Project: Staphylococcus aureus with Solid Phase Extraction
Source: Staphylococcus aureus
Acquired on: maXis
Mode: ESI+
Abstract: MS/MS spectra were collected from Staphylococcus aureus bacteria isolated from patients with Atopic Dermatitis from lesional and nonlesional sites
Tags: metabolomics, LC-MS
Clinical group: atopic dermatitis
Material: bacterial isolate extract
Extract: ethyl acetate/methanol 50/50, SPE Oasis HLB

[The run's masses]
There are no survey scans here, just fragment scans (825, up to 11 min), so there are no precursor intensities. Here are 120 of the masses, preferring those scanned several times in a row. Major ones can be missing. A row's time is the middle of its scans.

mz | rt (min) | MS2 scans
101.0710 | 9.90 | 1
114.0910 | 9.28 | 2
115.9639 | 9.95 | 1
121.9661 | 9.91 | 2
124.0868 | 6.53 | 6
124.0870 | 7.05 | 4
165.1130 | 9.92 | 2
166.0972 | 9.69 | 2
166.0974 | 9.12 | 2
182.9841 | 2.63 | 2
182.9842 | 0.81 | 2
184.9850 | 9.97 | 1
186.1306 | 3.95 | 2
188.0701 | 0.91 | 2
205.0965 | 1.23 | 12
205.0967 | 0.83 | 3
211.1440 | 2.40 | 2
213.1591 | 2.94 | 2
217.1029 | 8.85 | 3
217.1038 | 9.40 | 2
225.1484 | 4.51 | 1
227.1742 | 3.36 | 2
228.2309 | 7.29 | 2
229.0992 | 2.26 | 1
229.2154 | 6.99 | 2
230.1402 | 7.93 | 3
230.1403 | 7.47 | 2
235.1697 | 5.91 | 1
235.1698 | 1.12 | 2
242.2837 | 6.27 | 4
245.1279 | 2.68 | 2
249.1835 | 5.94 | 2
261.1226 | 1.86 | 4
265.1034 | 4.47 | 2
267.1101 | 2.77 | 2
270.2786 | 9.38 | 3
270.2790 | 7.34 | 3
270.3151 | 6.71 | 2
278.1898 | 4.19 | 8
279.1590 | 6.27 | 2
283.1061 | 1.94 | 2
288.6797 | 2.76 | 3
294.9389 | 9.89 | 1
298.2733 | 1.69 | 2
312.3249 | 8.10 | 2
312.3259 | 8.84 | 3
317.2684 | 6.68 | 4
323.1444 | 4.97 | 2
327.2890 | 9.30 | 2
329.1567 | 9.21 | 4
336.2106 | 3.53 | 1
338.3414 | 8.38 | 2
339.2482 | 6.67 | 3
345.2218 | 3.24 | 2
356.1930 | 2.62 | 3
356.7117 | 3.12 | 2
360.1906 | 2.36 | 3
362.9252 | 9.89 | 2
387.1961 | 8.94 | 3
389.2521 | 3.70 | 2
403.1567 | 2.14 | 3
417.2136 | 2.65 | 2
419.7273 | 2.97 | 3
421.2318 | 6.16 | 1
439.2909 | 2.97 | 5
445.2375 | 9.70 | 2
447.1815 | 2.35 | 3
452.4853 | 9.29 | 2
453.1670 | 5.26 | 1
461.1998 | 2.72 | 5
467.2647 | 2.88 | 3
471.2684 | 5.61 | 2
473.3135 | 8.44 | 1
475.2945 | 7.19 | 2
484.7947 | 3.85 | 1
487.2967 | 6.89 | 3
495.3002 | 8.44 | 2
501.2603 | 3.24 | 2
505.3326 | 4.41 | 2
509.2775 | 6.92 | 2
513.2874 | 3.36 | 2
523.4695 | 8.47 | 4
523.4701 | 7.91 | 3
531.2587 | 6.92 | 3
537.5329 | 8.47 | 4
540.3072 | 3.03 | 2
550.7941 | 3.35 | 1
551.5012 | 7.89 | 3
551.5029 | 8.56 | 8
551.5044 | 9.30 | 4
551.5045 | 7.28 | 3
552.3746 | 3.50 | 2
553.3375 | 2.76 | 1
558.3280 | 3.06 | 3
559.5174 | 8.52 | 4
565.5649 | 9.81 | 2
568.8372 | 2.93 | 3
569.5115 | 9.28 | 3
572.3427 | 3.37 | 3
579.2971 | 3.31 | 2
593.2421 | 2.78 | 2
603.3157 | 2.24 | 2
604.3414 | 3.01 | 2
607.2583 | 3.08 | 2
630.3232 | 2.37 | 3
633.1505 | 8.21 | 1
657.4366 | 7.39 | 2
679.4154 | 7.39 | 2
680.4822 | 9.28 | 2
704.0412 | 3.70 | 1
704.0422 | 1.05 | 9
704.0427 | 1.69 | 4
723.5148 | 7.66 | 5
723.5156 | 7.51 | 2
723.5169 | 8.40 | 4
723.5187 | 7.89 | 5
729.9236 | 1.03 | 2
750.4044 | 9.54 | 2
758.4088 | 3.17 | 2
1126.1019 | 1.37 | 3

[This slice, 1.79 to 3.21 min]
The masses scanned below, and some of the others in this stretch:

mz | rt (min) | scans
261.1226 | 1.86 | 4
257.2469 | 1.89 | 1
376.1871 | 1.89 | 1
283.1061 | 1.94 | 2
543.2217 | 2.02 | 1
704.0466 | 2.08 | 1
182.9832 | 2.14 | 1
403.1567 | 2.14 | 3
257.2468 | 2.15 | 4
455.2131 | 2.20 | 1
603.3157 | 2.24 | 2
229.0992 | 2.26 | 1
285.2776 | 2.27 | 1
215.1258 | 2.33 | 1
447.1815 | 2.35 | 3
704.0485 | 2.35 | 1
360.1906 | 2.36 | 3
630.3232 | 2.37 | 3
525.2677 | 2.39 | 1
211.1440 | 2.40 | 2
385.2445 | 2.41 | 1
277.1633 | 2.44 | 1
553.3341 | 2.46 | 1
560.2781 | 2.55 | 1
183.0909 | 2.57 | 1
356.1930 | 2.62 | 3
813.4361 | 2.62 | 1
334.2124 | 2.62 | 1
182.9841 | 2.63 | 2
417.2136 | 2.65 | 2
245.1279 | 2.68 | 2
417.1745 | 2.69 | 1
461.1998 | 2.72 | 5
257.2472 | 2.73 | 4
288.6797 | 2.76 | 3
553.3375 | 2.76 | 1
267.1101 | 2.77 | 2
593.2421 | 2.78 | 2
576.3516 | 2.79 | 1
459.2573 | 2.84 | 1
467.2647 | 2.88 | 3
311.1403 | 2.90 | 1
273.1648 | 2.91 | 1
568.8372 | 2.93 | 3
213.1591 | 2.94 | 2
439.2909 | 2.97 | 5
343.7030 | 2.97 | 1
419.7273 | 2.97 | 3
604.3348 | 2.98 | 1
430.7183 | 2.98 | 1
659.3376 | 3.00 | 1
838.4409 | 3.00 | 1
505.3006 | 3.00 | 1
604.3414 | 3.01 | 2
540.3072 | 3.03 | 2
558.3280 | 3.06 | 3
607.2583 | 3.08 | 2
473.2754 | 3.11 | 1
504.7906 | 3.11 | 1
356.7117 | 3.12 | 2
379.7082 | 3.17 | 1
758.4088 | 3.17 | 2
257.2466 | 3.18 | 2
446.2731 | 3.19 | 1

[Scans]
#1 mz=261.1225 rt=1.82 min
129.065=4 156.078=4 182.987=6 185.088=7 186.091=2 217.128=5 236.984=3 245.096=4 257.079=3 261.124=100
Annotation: Ion formula C14H17N2O3+; adduct and structure open. A better scan would help confirm this.

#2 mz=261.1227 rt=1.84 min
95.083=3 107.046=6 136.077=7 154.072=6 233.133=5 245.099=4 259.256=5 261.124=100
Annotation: Ion formula C14H17N2O3+; adduct and structure open.

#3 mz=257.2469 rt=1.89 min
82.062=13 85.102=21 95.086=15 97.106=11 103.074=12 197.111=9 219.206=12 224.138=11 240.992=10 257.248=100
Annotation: Likely formula C16H32O2 ([M+H]+, ion C16H33O2+).

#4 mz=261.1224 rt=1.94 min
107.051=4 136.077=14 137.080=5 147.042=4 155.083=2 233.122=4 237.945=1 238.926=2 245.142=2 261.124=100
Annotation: Ion formula C14H17N2O3+; adduct and structure open. A better scan would help confirm this.

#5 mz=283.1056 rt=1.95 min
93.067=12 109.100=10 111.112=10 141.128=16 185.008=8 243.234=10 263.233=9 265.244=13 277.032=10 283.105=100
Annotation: Ion formula C14H16N2NaO3+; adduct and structure open. Another ion of the same compound would help confirm this.

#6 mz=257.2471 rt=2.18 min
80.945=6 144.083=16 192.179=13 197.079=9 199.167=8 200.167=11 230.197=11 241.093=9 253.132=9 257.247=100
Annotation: Ion formula probably C16H33O2+.

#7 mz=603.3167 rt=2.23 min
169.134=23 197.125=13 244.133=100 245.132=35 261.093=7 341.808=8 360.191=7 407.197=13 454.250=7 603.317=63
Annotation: Tentatively CC(C)C(N)C(=O)N1CCCC1C(=O)NC(Cc1ccc(O)cc1)C(=O)N1CCCC1C(=O)NC(CCC(N)=O)C(=O)O or a related isomer (C29H42N6O8, [M+H]+). Likely class: Polypeptides. A better scan would help confirm this.
Fragment ions:
169.134 C9H17N2O+
197.125 C5H17N4O4+
244.133 C15H18NO2+
407.197 C24H27N2O4+
454.250 C22H36N3O7+
603.317 C29H43N6O8+ precursor

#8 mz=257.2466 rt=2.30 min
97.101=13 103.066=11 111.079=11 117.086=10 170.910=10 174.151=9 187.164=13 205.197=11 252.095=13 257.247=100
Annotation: Ion formula probably C16H33O2+. A better scan would help confirm this.

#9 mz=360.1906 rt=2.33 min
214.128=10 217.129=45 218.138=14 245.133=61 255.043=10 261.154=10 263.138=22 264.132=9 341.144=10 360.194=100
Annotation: Ion formula probably C19H26N3O4+.

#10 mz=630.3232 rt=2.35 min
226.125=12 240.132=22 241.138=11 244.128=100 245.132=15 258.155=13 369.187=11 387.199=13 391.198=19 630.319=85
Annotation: Likely formula C30H43N7O8 ([M+H]+, ion C30H44N7O8+). A better scan would help confirm this.
Fragment ions:
258.155 C10H20N5O3+
630.319 C30H44N7O8+ precursor
Structure candidates for C30H43N7O8 [M+H]+, most likely first:
NCCCCC(NC(=O)C1CCC(=O)N1)C(=O)NC(Cc1ccccc1)C(=O)N1CCCC1C(=O)NC(CCC(N)=O)C(=O)O (in silico) (0.15)
something else (0.85)

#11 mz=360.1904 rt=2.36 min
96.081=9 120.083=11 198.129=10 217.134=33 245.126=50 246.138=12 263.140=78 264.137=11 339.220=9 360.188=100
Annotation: Tentatively Pro-Phe-Pro, O=C(NC(Cc1ccccc1)C(=O)N1CCCC1C(=O)O)C1CCCN1 or a related isomer (C19H25N3O4, [M+H]+). Likely class: Polypeptides. A better scan would help confirm this.
Fragment ions:
96.081 C6H10N+
198.129 C14H16N+
217.134 C13H17N2O+
245.126 C14H17N2O2+
264.137 C18H18NO+
360.188 C19H26N3O4+ precursor

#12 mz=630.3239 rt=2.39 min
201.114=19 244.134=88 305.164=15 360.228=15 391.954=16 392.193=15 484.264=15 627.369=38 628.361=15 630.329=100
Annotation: Likely formula C30H43N7O8 ([M+H]+, ion C30H44N7O8+). Likely class: Polypeptides. A better scan would help confirm this.
Fragment ions:
305.164 C20H21N2O+
484.264 C24H34N7O4+
630.329 C30H44N7O8+ precursor
Structure candidates for C30H43N7O8 [M+H]+, most likely first:
NCCCCC(NC(=O)C1CCC(=O)N1)C(=O)NC(Cc1ccccc1)C(=O)N1CCCC1C(=O)NC(CCC(N)=O)C(=O)O (in silico) (0.20)
something else (0.80)

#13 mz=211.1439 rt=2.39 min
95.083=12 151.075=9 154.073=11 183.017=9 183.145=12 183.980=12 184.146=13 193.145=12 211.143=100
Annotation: Ion formula C11H19N2O2+; adduct and structure open. A better scan would help confirm this.

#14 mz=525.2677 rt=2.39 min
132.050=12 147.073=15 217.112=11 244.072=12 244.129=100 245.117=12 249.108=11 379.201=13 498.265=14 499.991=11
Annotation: Likely formula C23H36N6O8 ([M+H]+, ion C23H37N6O8+). Likely class: Polypeptides. A better scan would help confirm this.
Fragment ions:
244.129 C10H18N3O4+

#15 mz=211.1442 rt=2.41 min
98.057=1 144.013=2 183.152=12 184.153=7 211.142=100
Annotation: Ion formula probably C11H19N2O2+.

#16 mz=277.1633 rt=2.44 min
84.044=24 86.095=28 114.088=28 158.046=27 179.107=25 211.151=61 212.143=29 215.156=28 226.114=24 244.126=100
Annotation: Fragments with one fitting formula: 86.095 C5H12N+, 84.044 C4H6NO+. Possible markers: 86.095 (leucine or isoleucine immonium), 84.044 (glutamate or glutamine fragment). No formula scored well. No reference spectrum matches.

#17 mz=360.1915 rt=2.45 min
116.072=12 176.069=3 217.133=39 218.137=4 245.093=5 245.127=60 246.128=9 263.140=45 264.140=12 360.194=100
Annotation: Tentatively Pro-Phe-Pro, O=C(NC(Cc1ccccc1)C(=O)N1CCCC1C(=O)O)C1CCCN1 or a related isomer (C19H25N3O4, [M+H]+). Likely class: Polypeptides.
Fragment ions:
116.072 C5H10NO2+
176.069 C10H10NO2+
217.133 C13H17N2O+
245.127 C14H17N2O2+
263.140 C14H19N2O3+ (loss of C5H7NO)
360.194 C19H26N3O4+ precursor

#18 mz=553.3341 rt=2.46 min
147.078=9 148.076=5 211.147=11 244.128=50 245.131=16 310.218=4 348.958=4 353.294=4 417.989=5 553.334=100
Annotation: Ion formula probably C26H45N6O7+. A better scan would help confirm this.
Fragment ions:
148.076 C9H10NO+
211.147 C16H19+
244.128 C10H18N3O4+
353.294 C24H37N2+
553.334 C26H45N6O7+ precursor
Structure candidates for C26H44N6O7 [M+H]+, most likely first:
CC(C)CC(N)C(=O)N1CCCC1C(=O)NC(C(=O)N1CCCC1C(=O)NC(CCC(N)=O)C(=O)O)C(C)C (0.24)
something else (0.76)

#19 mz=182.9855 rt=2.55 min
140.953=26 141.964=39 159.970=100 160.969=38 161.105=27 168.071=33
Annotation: Likely inorganic or metal-containing ion. A better scan would help confirm this.

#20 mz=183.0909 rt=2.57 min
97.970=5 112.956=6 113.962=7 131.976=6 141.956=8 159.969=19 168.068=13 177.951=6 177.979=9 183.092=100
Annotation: Likely inorganic or metal-containing ion.

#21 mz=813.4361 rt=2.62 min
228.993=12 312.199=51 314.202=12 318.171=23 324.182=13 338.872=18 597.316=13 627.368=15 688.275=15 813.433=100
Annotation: Likely formula C36H60N8O13 ([M+H]+, ion C36H61N8O13+). A better scan would help confirm this.

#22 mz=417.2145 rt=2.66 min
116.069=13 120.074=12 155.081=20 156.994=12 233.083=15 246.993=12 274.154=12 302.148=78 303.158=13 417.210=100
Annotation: Likely formula C21H28N4O5 ([M+H]+, ion C21H29N4O5+). Likely class: Polypeptides. A better scan would help confirm this.
Fragment ions:
116.069 C5H10NO2+
155.081 C7H11N2O2+
233.083 C13H13O4+
274.154 C15H20N3O2+
302.148 C16H20N3O3+
417.210 C21H29N4O5+ precursor
Structure candidates for C21H28N4O5 [M+H]+, most likely first:
NCC(=O)N1CCCC1C(=O)NC(Cc1ccccc1)C(=O)N1CCCC1C(=O)O (in silico) (0.14)
something else (0.86)

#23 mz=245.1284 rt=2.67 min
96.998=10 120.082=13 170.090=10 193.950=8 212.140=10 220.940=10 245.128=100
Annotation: Ion formula C14H17N2O2+; adduct and structure open. A better scan would help confirm this.

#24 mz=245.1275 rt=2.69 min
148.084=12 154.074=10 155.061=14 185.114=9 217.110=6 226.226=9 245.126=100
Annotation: Ion formula probably C14H17N2O2+.
Fragment ions:
155.061 C10H7N2+ (loss of C4H10O2)
245.126 C14H17N2O2+ precursor
Structure candidates for C14H16N2O2 [M+H]+, most likely first:
cyclo(L-Phe-D-Pro), O=C1NC(Cc2ccccc2)C(=O)N2CCCC12 (0.18)
something else (0.82)

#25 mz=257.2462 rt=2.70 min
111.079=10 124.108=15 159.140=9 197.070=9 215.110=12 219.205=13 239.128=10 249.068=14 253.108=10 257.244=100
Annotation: Ion formula C16H33O2+; adduct and structure open. A better scan would help confirm this.

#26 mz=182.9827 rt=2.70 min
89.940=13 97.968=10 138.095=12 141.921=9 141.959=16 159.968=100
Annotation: Likely inorganic or metal-containing ion.

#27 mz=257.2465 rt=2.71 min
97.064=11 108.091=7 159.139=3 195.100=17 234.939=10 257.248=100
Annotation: Ion formula probably C16H33O2+.

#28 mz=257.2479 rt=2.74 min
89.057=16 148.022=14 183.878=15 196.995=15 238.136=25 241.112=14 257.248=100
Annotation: Ion formula probably C16H33O2+. A better scan would help confirm this.

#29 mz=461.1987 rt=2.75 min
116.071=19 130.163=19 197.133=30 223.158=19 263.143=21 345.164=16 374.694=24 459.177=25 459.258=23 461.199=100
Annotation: Fragments with one fitting formula: 116.071 C5H10NO2+. No formula scored well. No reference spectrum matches.

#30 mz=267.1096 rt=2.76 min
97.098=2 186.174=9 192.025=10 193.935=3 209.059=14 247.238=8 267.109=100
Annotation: Ion formula probably C16H15N2O2+. A better scan would help confirm this.

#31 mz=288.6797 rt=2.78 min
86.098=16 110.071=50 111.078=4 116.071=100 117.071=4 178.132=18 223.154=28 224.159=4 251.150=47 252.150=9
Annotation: Fragments with one fitting formula: 86.098 C5H12N+. Possible markers: 86.098 (leucine or isoleucine immonium). No formula scored well. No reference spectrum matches.

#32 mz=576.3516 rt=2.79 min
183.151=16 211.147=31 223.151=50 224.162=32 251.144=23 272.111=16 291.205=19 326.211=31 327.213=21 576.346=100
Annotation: Likely formula C28H45N7O6 ([M+H]+, ion C28H46N7O6+). A better scan would help confirm this.
Fragment ions:
211.147 C16H19+
576.346 C28H46N7O6+ precursor
Structure candidates for C28H45N7O6 [M+H]+, most likely first:
CC(C)CC(NC(=O)C1CCCN1C(=O)C(CC(C)C)NC(=O)C(N)Cc1cnc[nH]1)C(=O)N1CCCC1C(=O)O (0.11)
CCC(C)C(NC(=O)C1CCCN1C(=O)C(NC(=O)C(N)Cc1cnc[nH]1)C(C)CC)C(=O)N1CCCC1C(=O)O (in silico) (0.03)
CCC(C)C(NC(=O)C(N)Cc1cnc[nH]1)C(=O)N1CCCC1C(=O)NC(CC(C)C)C(=O)N1CCCC1C(=O)O (in silico) (0.03)
something else (0.83)

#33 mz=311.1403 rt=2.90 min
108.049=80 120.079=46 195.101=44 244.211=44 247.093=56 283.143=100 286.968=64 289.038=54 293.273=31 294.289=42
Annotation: Ion formula probably C18H19N2O3+. A better scan would help confirm this.

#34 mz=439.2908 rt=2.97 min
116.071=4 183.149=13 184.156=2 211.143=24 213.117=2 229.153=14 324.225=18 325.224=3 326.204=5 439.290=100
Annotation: Likely formula C22H38N4O5 ([M+H]+, ion C22H39N4O5+). Likely class: Polypeptides.
Fragment ions:
116.071 C5H10NO2+
183.149 C10H19N2O+
211.143 C11H19N2O2+
213.117 C5H17N4O5+
229.153 C11H21N2O3+
324.225 C17H30N3O3+
326.204 C16H28N3O4+
439.290 C22H39N4O5+ precursor
Structure candidates for C22H38N4O5 [M+H]+, most likely first:
CC(C)CC(N)C(=O)N1CCCC1C(=O)NC(CC(C)C)C(=O)N1CCCC1C(=O)O (in silico) (0.07)
CCC(C)C(N)C(=O)N1CCCC1C(=O)NC(CC(C)C)C(=O)N1CCCC1C(=O)O (in silico) (0.04)
CCC(C)C(NC(=O)C1CCCN1C(=O)C(N)CC(C)C)C(=O)N1CCCC1C(=O)O (in silico) (0.03)
something else (0.86)

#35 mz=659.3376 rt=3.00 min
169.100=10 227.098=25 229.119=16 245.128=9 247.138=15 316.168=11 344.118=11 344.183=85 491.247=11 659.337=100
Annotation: Likely formula C32H46N6O9 ([M+H]+, ion C32H47N6O9+). Likely class: Carboxylic acids and derivatives. A better scan would help confirm this.
Fragment ions:
169.100 C13H13+
227.098 C5H15N4O6+
245.128 C14H17N2O2+
247.138 C9H19N4O4+
659.337 C32H47N6O9+ precursor
Structure candidates for C32H46N6O9 [M+H]+, most likely first:
CC(N)C(=O)N1CCCC1C(=O)NC(Cc1ccccc1)C(=O)N1CCCC1C(=O)NC(CCC(=O)O)C(=O)NC(C(=O)O)C(C)C (in silico) (0.21)
something else (0.79)

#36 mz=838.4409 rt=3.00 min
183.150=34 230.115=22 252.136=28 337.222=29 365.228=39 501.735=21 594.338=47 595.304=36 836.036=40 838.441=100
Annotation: Likely formula C41H59N9O10 ([M+H]+, ion C41H60N9O10+). A better scan would help confirm this.
Fragment ions:
183.150 C10H19N2O+
838.441 C41H60N9O10+ precursor
Structure candidates for C41H59N9O10 [M+H]+, most likely first:
CCC(C)C(NC(=O)C1CCCN1C(=O)CNC(=O)C1CCCN1C(=O)C(Cc1ccccc1)NC(=O)C1CCCN1)C(=O)N1CCCC1C(=O)NC(CC(N)=O)C(=O)O (0.35)
CC(C)CC(NC(=O)C1CCCN1C(=O)CNC(=O)C1CCCN1C(=O)C(Cc1ccccc1)NC(=O)C1CCCN1)C(=O)N1CCCC1C(=O)NC(CC(N)=O)C(=O)O (in silico) (0.03)
something else (0.62)

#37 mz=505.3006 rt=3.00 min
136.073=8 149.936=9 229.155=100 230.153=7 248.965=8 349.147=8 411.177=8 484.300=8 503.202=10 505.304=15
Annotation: Tentatively CCC(C)C(NC(=O)C1CCCN1C(=O)C(NC(=O)C(N)Cc1ccc(O)cc1)C(C)CC)C(=O)O or a related isomer (C26H40N4O6, [M+H]+). A better scan would help confirm this.
Fragment ions:
229.155 C11H21N2O3+
230.153 C15H20NO+
349.147 C16H21N4O5+
505.304 C26H41N4O6+ precursor
Structure candidates for C26H40N4O6 [M+H]+, most likely first:
CCC(C)C(NC(=O)C1CCCN1C(=O)C(NC(=O)C(N)Cc1ccc(O)cc1)C(C)CC)C(=O)O (0.34)
CCC(C)C(NC(=O)C1CCCN1C(=O)C(CC(C)C)NC(=O)C(N)Cc1ccc(O)cc1)C(=O)O (in silico) (0.03)
something else (0.63)

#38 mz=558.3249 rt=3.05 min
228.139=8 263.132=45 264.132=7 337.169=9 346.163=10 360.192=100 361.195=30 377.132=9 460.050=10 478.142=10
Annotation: Tentatively CC(C)C(N)C(=O)NC(C(=O)N1CCCC1C(=O)N1CCCC1C(=O)NC(Cc1ccccc1)C(=O)O)C(C)C or a related isomer (C29H43N5O6, [M+H]+). Likely class: Polypeptides. A better scan would help confirm this.
Fragment ions:
228.139 C15H18NO+
263.132 C9H19N4O5+
346.163 C19H24NO5+
360.192 C19H26N3O4+

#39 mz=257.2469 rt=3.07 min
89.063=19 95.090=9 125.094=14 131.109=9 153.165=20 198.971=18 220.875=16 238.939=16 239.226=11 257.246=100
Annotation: Likely formula C16H32O2 ([M+H]+, ion C16H33O2+).

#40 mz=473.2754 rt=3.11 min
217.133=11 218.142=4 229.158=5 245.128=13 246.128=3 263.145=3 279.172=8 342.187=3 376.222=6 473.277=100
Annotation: Likely formula C25H36N4O5 ([M+H]+, ion C25H37N4O5+). Likely class: Polypeptides. A better scan would help confirm this.
Fragment ions:
217.133 C13H17N2O+
229.158 C16H21O+
245.128 C14H17N2O2+
246.128 C18H16N+
263.145 C19H19O+
342.187 C24H24NO+
376.222 C20H30N3O4+ (loss of C5H7NO)
473.277 C25H37N4O5+ precursor
Structure candidates for C25H36N4O5 [M+H]+, most likely first:
CCC(C)C(NC(=O)C1CCCN1C(=O)C(Cc1ccccc1)NC(=O)C1CCCN1)C(=O)O (in silico) (0.17)
CC(C)CC(NC(=O)C1CCCN1C(=O)C(Cc1ccccc1)NC(=O)C1CCCN1)C(=O)O (in silico) (0.03)
something else (0.80)

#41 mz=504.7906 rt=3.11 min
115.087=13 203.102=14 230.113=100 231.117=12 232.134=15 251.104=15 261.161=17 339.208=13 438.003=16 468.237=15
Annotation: Fragments with one fitting formula: 115.087 C5H11N2O+. No formula scored well. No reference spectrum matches.

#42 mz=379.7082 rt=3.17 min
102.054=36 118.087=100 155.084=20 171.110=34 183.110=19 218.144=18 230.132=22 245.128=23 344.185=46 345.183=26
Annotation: Fragments with one fitting formula: 118.087 C5H12NO2+, 102.054 C4H8NO2+. No formula scored well. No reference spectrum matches.

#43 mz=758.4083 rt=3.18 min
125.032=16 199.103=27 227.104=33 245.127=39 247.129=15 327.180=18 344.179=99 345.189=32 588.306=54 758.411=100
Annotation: Likely formula C37H55N7O10 ([M+H]+, ion C37H56N7O10+). A better scan would help confirm this.
Fragment ions:
199.103 C4H15N4O5+
245.127 C14H17N2O2+
758.411 C37H56N7O10+ precursor
Structure candidates for C37H55N7O10 [M+H]+, most likely first:
CC(NC(=O)C(N)C(C)C)C(=O)N1CCCC1C(=O)NC(Cc1ccccc1)C(=O)N1CCCC1C(=O)NC(CCC(=O)O)C(=O)NC(C(=O)O)C(C)C (in silico) (0.18)
something else (0.82)

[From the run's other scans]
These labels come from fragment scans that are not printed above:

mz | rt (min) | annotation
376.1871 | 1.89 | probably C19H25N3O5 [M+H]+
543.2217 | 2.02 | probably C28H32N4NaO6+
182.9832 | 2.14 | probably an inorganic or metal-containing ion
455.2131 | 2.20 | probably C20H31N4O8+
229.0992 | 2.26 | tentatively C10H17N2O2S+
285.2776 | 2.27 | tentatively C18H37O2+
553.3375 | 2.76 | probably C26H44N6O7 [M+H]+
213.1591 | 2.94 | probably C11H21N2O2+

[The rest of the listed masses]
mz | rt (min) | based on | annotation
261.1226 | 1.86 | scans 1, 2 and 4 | probably C14H17N2O3+
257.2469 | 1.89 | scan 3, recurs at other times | probably C16H32O2 [M+H]+ (perhaps background, or a peak's tail)
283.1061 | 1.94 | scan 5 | probably C14H16N2NaO3+
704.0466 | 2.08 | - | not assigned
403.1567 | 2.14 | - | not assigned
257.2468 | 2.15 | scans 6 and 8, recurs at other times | tentatively C16H33O2+ (perhaps background, or a peak's tail)
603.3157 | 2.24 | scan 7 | tentatively CC(C)C(N)C(=O)N1CCCC1C(=O)NC(Cc1ccc(O)cc1)C(=O)N1CCCC1C(=O)NC(CCC(N)=O)C(=O)O or an isomer, C29H42N6O8 [M+H]+
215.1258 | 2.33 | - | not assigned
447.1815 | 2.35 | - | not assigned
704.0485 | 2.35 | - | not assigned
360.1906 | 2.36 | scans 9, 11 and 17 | tentatively Pro-Phe-Pro or an isomer, C19H25N3O4 [M+H]+
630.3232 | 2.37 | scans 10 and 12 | probably C30H43N7O8 [M+H]+
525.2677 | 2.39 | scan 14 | probably C23H36N6O8 [M+H]+
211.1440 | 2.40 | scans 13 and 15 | probably C11H19N2O2+
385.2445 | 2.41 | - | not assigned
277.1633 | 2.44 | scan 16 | not assigned
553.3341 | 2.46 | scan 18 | tentatively C26H45N6O7+
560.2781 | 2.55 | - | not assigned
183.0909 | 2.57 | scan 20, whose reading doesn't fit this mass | not assigned
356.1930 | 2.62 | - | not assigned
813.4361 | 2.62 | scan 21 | probably C36H60N8O13 [M+H]+
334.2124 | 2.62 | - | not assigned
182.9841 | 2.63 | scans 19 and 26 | probably an inorganic or metal-containing ion
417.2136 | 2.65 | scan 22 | probably C21H28N4O5 [M+H]+
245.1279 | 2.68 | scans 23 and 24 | probably C14H17N2O2+
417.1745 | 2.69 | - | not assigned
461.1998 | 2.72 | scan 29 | not assigned
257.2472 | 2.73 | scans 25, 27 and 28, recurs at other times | probably C16H33O2+ (perhaps background, or a peak's tail)
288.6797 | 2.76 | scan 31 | not assigned
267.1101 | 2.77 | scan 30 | tentatively C16H15N2O2+
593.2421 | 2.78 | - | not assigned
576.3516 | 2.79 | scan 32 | probably C28H45N7O6 [M+H]+
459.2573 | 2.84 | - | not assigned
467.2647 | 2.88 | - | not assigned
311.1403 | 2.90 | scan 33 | tentatively C18H19N2O3+
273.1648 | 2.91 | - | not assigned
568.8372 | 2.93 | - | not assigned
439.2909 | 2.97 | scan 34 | probably C22H38N4O5 [M+H]+
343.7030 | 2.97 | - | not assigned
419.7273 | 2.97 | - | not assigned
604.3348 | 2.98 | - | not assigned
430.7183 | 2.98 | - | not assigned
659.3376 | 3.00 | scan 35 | probably C32H46N6O9 [M+H]+
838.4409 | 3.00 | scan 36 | probably C41H59N9O10 [M+H]+
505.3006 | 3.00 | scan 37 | tentatively CCC(C)C(NC(=O)C1CCCN1C(=O)C(NC(=O)C(N)Cc1ccc(O)cc1)C(C)CC)C(=O)O or an isomer, C26H40N4O6 [M+H]+
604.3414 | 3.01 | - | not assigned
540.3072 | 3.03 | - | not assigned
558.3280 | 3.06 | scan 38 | tentatively CC(C)C(N)C(=O)NC(C(=O)N1CCCC1C(=O)N1CCCC1C(=O)NC(Cc1ccccc1)C(=O)O)C(C)C or an isomer, C29H43N5O6 [M+H]+
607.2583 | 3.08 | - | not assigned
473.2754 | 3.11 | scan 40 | probably C25H36N4O5 [M+H]+
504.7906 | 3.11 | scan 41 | not assigned
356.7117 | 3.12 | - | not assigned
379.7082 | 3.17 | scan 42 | not assigned
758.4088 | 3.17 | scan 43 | probably C37H55N7O10 [M+H]+
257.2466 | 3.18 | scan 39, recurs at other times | probably C16H32O2 [M+H]+ (perhaps background, or a peak's tail)
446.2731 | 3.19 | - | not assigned